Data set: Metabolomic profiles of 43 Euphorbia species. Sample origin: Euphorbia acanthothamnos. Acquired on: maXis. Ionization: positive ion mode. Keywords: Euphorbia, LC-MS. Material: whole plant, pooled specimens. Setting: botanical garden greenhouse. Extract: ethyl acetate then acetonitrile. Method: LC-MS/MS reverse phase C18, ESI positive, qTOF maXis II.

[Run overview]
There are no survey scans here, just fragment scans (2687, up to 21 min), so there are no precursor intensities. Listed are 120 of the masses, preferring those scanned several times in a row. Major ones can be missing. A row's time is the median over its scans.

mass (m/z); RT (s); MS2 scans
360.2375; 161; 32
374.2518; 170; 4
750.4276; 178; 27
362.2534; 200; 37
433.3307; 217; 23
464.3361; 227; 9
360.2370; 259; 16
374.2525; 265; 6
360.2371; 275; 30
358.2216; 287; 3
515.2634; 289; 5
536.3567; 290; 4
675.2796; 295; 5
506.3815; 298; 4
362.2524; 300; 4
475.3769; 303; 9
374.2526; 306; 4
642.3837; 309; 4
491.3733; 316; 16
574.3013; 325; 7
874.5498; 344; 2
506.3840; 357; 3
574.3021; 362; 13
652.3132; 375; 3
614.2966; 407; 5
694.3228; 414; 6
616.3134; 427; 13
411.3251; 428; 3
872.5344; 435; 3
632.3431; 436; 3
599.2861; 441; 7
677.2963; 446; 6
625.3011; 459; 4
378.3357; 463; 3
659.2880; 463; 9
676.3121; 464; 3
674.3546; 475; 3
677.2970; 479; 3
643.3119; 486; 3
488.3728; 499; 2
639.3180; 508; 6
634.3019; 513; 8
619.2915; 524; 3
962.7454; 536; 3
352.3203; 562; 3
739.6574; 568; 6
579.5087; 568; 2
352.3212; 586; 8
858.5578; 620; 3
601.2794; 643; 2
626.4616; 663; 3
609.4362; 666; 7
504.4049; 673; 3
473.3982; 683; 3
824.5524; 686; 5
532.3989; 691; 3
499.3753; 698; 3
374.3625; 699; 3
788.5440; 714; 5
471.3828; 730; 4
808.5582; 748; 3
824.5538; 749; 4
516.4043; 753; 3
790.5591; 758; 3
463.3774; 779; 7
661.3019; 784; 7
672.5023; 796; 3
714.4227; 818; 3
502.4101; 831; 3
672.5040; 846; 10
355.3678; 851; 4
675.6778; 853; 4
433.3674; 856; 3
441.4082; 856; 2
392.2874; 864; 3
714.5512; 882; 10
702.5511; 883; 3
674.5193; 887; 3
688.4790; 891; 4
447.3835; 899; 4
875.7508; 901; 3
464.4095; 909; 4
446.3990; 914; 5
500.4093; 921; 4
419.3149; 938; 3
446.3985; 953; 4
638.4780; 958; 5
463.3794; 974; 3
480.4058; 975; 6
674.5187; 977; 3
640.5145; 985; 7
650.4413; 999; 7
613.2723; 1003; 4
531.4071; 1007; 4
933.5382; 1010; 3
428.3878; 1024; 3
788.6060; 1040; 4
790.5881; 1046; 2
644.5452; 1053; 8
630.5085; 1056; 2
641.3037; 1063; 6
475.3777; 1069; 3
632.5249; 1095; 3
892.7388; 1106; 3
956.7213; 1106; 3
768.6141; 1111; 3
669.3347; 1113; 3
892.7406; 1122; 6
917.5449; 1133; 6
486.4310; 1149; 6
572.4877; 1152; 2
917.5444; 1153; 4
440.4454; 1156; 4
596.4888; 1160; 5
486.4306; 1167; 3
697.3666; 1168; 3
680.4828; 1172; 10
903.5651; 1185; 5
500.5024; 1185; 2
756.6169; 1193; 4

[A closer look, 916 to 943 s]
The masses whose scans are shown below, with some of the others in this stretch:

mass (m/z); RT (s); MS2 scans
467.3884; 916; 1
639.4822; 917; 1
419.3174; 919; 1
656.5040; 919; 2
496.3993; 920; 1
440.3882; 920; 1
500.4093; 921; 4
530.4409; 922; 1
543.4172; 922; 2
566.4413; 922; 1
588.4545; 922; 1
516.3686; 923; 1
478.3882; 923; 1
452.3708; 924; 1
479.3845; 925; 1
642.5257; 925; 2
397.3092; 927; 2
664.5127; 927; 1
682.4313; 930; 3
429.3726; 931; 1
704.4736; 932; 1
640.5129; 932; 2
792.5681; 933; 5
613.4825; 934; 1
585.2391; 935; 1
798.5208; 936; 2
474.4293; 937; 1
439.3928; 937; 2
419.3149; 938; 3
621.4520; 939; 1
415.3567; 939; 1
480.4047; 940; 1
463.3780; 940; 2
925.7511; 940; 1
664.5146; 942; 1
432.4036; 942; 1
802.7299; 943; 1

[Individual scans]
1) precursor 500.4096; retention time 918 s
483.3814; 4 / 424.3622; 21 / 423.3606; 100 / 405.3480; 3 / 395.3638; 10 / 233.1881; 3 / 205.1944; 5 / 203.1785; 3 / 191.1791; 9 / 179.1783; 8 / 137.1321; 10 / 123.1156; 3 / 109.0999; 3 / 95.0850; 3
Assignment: Likely formula C32H50O3 ([M+NH4]+, ion C32H54NO3+).
Fragment ions:
- 137.1321 C10H17+
- 179.1783 C13H23+
- 191.1791 C14H23+
- 205.1944 C15H25+
- 395.3638 C29H47+
- 423.3606 C30H47O+ loss of C2H7NO2

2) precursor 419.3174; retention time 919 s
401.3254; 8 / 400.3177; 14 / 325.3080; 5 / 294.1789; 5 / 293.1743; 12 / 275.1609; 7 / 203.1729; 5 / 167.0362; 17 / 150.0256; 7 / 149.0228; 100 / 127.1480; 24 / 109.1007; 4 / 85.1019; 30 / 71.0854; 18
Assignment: Small ions: 127.1480 C9H19+, 71.0854 C5H11+. Tentative formulas, best first: C23H47O4S+, score 0.12. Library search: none.

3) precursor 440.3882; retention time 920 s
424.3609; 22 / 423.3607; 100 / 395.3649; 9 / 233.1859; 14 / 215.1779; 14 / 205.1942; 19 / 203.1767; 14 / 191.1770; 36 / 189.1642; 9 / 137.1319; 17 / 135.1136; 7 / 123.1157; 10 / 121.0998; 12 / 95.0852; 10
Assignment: Tentative composition C30H50NO+.
Fragment ions:
- 95.0852 C7H11+
- 123.1157 C9H15+
- 137.1319 C10H17+
- 205.1942 C15H25+
- 215.1779 C16H23+
- 395.3649 C29H47+ loss of CH3NO
- 423.3607 C30H47O+ loss of NH3

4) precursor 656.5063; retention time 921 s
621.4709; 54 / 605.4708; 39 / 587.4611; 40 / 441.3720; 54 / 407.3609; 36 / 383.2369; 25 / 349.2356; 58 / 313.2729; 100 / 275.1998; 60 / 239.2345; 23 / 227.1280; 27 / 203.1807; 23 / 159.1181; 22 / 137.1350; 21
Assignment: Tentative composition C37H70NO8+. This scan alone may not settle the call.

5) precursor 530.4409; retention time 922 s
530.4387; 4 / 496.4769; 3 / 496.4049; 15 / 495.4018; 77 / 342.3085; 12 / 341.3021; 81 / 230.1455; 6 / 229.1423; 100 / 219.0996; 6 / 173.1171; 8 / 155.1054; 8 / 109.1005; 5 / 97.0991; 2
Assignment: Ion formula C30H60NO6+; adduct and structure open. Class: Glycerolipids.
Fragment ions:
- 109.1005 C8H13+
- 155.1054 C9H15O2+
- 219.0996 C13H15O3+
- 229.1423 C12H21O4+
- 341.3021 C21H41O3+
- 495.4018 C30H55O5+ loss of H2O + NH3
- 530.4387 C30H60NO6+ precursor

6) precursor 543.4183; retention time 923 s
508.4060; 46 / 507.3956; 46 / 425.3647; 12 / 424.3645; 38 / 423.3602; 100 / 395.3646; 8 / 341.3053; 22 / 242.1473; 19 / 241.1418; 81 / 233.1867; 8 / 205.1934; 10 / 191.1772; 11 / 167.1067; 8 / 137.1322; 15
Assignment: Precursor loses 2 H2O to 507.3956. Small ions: 137.1322 C10H17+. Formula: undetermined. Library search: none.

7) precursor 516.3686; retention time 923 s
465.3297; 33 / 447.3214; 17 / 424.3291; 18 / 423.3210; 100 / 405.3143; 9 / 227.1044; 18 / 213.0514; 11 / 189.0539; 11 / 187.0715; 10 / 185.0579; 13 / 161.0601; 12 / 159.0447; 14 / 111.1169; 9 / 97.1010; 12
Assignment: Tentative composition C31H50NO5+. Much of the strong signal is not assigned to this ion.

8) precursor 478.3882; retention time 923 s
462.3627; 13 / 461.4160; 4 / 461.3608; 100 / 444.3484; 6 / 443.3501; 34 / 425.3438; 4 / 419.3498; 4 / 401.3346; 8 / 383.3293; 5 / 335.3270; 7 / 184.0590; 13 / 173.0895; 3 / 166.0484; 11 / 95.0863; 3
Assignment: Likely formula C29H48O4 ([M+NH4]+, ion C29H52NO4+).
Fragment ions:
- 166.0484 C8H8NO3+
- 184.0590 C8H10NO4+
- 383.3293 C27H43O+
- 443.3501 C29H47O3+ loss of H2O + NH3
- 461.3608 C29H49O4+ loss of NH3

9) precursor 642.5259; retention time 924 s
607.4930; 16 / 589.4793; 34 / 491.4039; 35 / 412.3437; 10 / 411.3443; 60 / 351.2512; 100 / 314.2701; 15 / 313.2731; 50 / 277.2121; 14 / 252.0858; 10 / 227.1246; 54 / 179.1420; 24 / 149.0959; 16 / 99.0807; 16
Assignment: Tentative composition C35H73NNaO7+.
Fragment ions:
- 99.0807 C6H11O+
- 149.0959 C10H13O+
- 179.1420 C12H19O+
- 227.1246 C10H20NaO4+
- 313.2731 C19H37O3+
- 351.2512 C21H35O4+

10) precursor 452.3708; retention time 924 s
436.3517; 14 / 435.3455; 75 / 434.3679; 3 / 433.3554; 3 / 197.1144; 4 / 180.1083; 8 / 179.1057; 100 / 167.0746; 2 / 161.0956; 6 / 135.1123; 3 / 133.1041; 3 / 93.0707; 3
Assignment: Likely formula C27H46O4 ([M+NH4]+, ion C27H50NO4+).
Possible structures for C27H46O4 [M+NH4]+ (probability):
- 0.14 3-O-palmitoylloliolide, CCCCCCCCCCCCCCCC(=O)OC1CC(C)(C)C2=CC(=O)OC2(C)C1
- 0.86 something else
Fragment ions:
- 161.0956 C11H13O+
- 179.1057 C11H15O2+
- 435.3455 C27H47O4+ loss of NH3

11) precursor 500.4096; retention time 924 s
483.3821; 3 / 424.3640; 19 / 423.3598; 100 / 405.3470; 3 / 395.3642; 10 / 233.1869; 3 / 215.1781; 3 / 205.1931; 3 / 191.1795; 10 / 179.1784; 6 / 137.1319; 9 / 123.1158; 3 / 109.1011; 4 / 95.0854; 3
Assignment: Likely formula C32H50O3 ([M+NH4]+, ion C32H54NO3+).
Fragment ions:
- 109.1011 C8H13+
- 137.1319 C10H17+
- 179.1784 C13H23+
- 395.3642 C29H47+
- 423.3598 C30H47O+ loss of C2H7NO2

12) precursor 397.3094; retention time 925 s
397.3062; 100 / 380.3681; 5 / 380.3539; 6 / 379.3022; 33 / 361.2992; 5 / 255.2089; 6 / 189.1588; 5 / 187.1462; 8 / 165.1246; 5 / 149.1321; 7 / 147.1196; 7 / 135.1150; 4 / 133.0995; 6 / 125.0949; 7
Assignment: Tentative composition C27H41O2+. Possibly formed in the source.

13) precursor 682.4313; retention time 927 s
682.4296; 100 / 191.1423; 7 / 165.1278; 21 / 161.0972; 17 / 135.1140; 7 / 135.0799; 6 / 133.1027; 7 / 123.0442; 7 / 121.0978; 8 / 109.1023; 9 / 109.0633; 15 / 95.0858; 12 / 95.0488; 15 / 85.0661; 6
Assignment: Small ions: 135.0799 C9H11O+, 95.0488 C6H7O+. Formula: undetermined. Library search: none.

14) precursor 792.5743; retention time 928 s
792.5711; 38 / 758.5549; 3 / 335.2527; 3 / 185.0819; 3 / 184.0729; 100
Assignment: Likely the lipid PC 34:1;O2 (C42H82NO10P, [M+H]+).
Fragment ions:
- 184.0729 C5H15NO4P+
- 792.5711 C42H83NO10P+ precursor

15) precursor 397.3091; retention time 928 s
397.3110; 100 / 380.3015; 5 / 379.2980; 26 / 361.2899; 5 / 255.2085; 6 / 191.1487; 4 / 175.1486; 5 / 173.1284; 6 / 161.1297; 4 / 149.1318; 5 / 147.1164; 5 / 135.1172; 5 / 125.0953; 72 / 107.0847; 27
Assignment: Tentative formulas, best first: C27H41O2+, score 0.96. Under C27H41O2+: fragment formulas: 379.2980 C27H39O+, 255.2085 C19H27+, 149.1318 C11H17+, 147.1164 C11H15+, 125.0953 C8H13O+, 107.0847 C8H11+. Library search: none.

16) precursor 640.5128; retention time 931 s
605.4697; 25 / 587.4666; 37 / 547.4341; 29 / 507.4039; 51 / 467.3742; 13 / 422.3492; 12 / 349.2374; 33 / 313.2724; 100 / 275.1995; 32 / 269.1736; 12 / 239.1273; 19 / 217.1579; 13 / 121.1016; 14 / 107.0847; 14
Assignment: Ion formula C37H70NO7+; adduct and structure open.
Fragment ions:
- 107.0847 C8H11+
- 217.1579 C15H21O+
- 239.1273 C13H19O4+
- 269.1736 C15H25O4+
- 275.1995 C18H27O2+
- 313.2724 C19H37O3+
- 349.2374 C24H31NO+•
- 507.4039 C34H53NO2+•
- 547.4341 C34H59O5+

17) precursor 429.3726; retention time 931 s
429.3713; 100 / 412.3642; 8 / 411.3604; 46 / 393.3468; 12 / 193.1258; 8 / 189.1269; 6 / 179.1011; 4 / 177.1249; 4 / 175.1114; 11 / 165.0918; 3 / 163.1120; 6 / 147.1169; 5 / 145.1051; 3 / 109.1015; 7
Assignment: Ion formula C29H49O2+; adduct and structure open. This scan alone may not settle the call.
Fragment ions:
- 175.1114 C12H15O+
- 189.1269 C13H17O+
- 411.3604 C29H47O+ loss of H2O
- 429.3713 C29H49O2+ precursor

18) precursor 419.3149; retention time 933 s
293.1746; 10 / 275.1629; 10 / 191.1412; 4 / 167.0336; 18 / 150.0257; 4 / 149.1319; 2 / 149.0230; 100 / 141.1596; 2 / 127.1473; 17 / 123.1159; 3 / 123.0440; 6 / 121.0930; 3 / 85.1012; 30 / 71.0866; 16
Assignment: Likely Diisononyl phthalate, CC(C)CCCCCCOC(=O)c1ccccc1C(=O)OCCCCCCC(C)C or a close isomer (C26H42O4, [M+H]+). Class: Benzene and substituted derivatives.
Fragment ions:
- 85.1012 C6H13+
- 123.0440 C7H7O2+
- 127.1473 C9H19+
- 149.0230 C8H5O3+
- 167.0336 C8H7O4+
- 275.1629 C17H23O3+

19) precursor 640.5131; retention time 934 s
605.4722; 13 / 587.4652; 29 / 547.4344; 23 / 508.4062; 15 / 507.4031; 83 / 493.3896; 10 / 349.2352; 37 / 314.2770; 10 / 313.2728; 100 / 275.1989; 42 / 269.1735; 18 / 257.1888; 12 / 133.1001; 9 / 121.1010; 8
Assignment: Ion formula C37H70NO7+; adduct and structure open.
Fragment ions:
- 133.1001 C10H13+
- 257.1888 C18H25O+
- 269.1735 C15H25O4+
- 275.1989 C18H27O2+
- 313.2728 C19H37O3+
- 349.2352 C21H33O4+
- 547.4344 C34H59O5+
- 587.4652 C37H63O5+ loss of 2 H2O + NH3
- 605.4722 C37H65O6+ loss of H2O + NH3

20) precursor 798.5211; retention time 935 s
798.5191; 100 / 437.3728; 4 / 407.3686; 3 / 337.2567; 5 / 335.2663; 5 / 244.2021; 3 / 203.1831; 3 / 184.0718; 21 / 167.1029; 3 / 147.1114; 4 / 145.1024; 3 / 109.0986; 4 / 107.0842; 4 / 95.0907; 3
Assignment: Small ions: 147.1114 C6H15N2O2+, 107.0842 C8H11+. Formula: undetermined. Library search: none.

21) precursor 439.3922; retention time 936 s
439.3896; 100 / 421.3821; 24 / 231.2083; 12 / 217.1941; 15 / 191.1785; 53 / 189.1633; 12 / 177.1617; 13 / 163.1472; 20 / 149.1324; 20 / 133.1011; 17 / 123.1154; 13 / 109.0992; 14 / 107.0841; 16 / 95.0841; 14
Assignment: Ion formula C31H51O+; adduct and structure open. Class: Prenol lipids.
Fragment ions:
- 95.0841 C7H11+
- 107.0841 C8H11+
- 123.1154 C9H15+
- 133.1011 C10H13+
- 149.1324 C11H17+
- 163.1472 C12H19+
- 177.1617 C13H21+
- 189.1633 C14H21+
- 191.1785 C14H23+
- 217.1941 C16H25+
- 231.2083 C17H27+
- 439.3896 C31H51O+ precursor

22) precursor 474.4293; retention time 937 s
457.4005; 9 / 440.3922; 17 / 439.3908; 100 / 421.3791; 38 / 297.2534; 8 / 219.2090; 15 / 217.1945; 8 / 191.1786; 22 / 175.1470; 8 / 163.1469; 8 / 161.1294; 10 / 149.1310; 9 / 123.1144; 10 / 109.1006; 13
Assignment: Likely formula C31H52O2 ([M+NH4]+, ion C31H56NO2+).
Fragment ions:
- 109.1006 C8H13+
- 149.1310 C11H17+
- 163.1469 C12H19+
- 175.1470 C13H19+
- 191.1786 C14H23+
- 217.1945 C16H25+
- 219.2090 C16H27+
- 421.3791 C31H49+ loss of 2 H2O + NH3
- 439.3908 C31H51O+ loss of H2O + NH3
- 457.4005 C31H53O2+ loss of NH3

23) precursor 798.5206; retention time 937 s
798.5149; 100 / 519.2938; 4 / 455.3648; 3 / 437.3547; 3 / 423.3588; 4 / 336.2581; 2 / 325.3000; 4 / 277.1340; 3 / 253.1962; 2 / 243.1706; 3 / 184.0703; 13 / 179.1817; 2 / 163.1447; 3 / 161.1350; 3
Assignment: Formula: undetermined. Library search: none.

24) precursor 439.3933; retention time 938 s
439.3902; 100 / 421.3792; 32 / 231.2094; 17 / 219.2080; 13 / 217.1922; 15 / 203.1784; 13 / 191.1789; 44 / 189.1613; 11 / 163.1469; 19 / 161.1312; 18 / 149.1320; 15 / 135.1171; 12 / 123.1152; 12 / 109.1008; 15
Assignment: Comes out with scan 22, and together they fit one molecule, C31H52O2, as [M+NH4]+ there and [M+H-H2O]+ here. The ion is then C31H51O+.
Fragment ions:
- 109.1008 C8H13+
- 123.1152 C9H15+
- 149.1320 C11H17+
- 163.1469 C12H19+
- 191.1789 C14H23+
- 203.1784 C15H23+
- 231.2094 C17H27+
- 421.3792 C31H49+ loss of H2O
- 439.3902 C31H51O+ precursor

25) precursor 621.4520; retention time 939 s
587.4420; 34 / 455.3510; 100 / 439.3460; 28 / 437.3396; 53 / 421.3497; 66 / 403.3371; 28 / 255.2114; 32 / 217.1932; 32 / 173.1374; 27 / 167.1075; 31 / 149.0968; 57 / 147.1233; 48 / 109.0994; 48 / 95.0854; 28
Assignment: Small ions: 147.1233 C5H15N4O+, 95.0854 C7H11+. Formula: undetermined. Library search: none.

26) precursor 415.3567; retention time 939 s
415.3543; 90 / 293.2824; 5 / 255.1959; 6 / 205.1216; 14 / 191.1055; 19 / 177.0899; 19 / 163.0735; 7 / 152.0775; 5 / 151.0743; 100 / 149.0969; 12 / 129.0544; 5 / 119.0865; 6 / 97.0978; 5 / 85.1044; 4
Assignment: Ion formula C28H47O2+; adduct and structure open.
Possible structures for C28H46O2 [M+H]+ (probability):
- 0.15 CC(C)=CCCC(C)CCCC(C)CCCC1(C)CCc2cc(O)c(C)c(C)c2O1
- 0.07 CC(C)=CCCC(C)CCCC(C)CCCC1(C)CCc2c(C)c(O)cc(C)c2O1
- 0.78 something else
Fragment ions:
- 151.0743 C9H11O2+
- 163.0735 C10H11O2+
- 177.0899 C11H13O2+
- 191.1055 C12H15O2+
- 205.1216 C13H17O2+
- 293.2824 C20H37O+
- 415.3543 C28H47O2+ precursor

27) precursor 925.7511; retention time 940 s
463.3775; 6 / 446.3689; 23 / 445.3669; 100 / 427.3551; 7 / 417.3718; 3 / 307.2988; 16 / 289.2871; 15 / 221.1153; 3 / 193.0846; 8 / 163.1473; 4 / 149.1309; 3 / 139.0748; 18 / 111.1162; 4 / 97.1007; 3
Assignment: Ion formula C58H101O8+; adduct and structure open.

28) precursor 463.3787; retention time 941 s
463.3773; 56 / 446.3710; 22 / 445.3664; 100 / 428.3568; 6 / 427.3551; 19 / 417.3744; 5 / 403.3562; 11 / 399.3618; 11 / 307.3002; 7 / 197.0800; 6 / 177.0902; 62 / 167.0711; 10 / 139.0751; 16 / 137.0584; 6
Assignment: Ion formula C29H51O4+; adduct and structure open.
Fragment ions:
- 137.0584 C8H9O2+
- 139.0751 C8H11O2+
- 177.0902 C11H13O2+
- 197.0800 C10H13O4+
- 403.3562 C27H47O2+ loss of C2H4O2
- 427.3551 C29H47O2+ loss of 2 H2O
- 445.3664 C29H49O3+ loss of H2O
- 463.3773 C29H51O4+ precursor

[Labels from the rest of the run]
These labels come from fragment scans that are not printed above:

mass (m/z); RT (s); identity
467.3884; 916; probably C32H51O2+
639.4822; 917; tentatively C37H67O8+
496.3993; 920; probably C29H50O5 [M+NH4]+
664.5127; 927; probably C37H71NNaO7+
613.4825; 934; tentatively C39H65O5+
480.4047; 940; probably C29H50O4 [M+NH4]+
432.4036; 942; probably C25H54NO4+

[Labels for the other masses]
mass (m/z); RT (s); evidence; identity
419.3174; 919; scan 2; unknown
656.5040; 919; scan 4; tentatively C37H70NO8+
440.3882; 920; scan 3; tentatively C30H50NO+
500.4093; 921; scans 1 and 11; probably C32H50O3 [M+NH4]+
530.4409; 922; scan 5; C30H60NO6+
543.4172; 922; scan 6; unknown
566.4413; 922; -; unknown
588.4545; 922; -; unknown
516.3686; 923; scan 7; tentatively C31H50NO5+ (the spectrum may be mixed)
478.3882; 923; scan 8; probably C29H48O4 [M+NH4]+
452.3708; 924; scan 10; probably C27H46O4 [M+NH4]+
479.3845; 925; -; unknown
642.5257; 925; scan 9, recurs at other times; tentatively C35H73NNaO7+ (perhaps background, or a peak's tail)
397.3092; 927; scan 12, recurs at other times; tentatively C27H41O2+ (perhaps background, or a peak's tail)
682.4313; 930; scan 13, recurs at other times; unknown (perhaps background, or a peak's tail)
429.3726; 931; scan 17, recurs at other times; probably C29H49O2+ (perhaps background, or a peak's tail)
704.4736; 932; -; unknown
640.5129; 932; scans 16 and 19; C37H70NO7+
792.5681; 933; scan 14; likely PC 34:1;O2, C42H82NO10P [M+H]+
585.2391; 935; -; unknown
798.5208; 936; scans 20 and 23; unknown
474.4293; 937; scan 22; probably C31H52O2 [M+NH4]+
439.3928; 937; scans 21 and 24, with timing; probably [M+H-H2O]+ of the molecule that gives 474.4293 (C31H52O2)
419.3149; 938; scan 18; likely Diisononyl phthalate or an isomer, C26H42O4 [M+H]+, usually a lab contaminant
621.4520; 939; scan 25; unknown
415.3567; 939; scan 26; C28H47O2+
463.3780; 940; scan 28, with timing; probably [M+H]+ of the molecule that gives 480.4047 (C29H50O4)
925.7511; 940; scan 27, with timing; probably [2M+H]+ of the molecule that gives 480.4047 (C29H50O4)
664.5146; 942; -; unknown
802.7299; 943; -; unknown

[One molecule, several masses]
- At 937 s, 2 masses probably come from one molecule, C31H52O2: 474.4293 [M+NH4]+ and 439.3928 [M+H-H2O]+.
- At 940 s, 3 masses probably come from one molecule, C29H50O4: 480.4047 [M+NH4]+, 463.3780 [M+H]+ and 925.7511 [2M+H]+.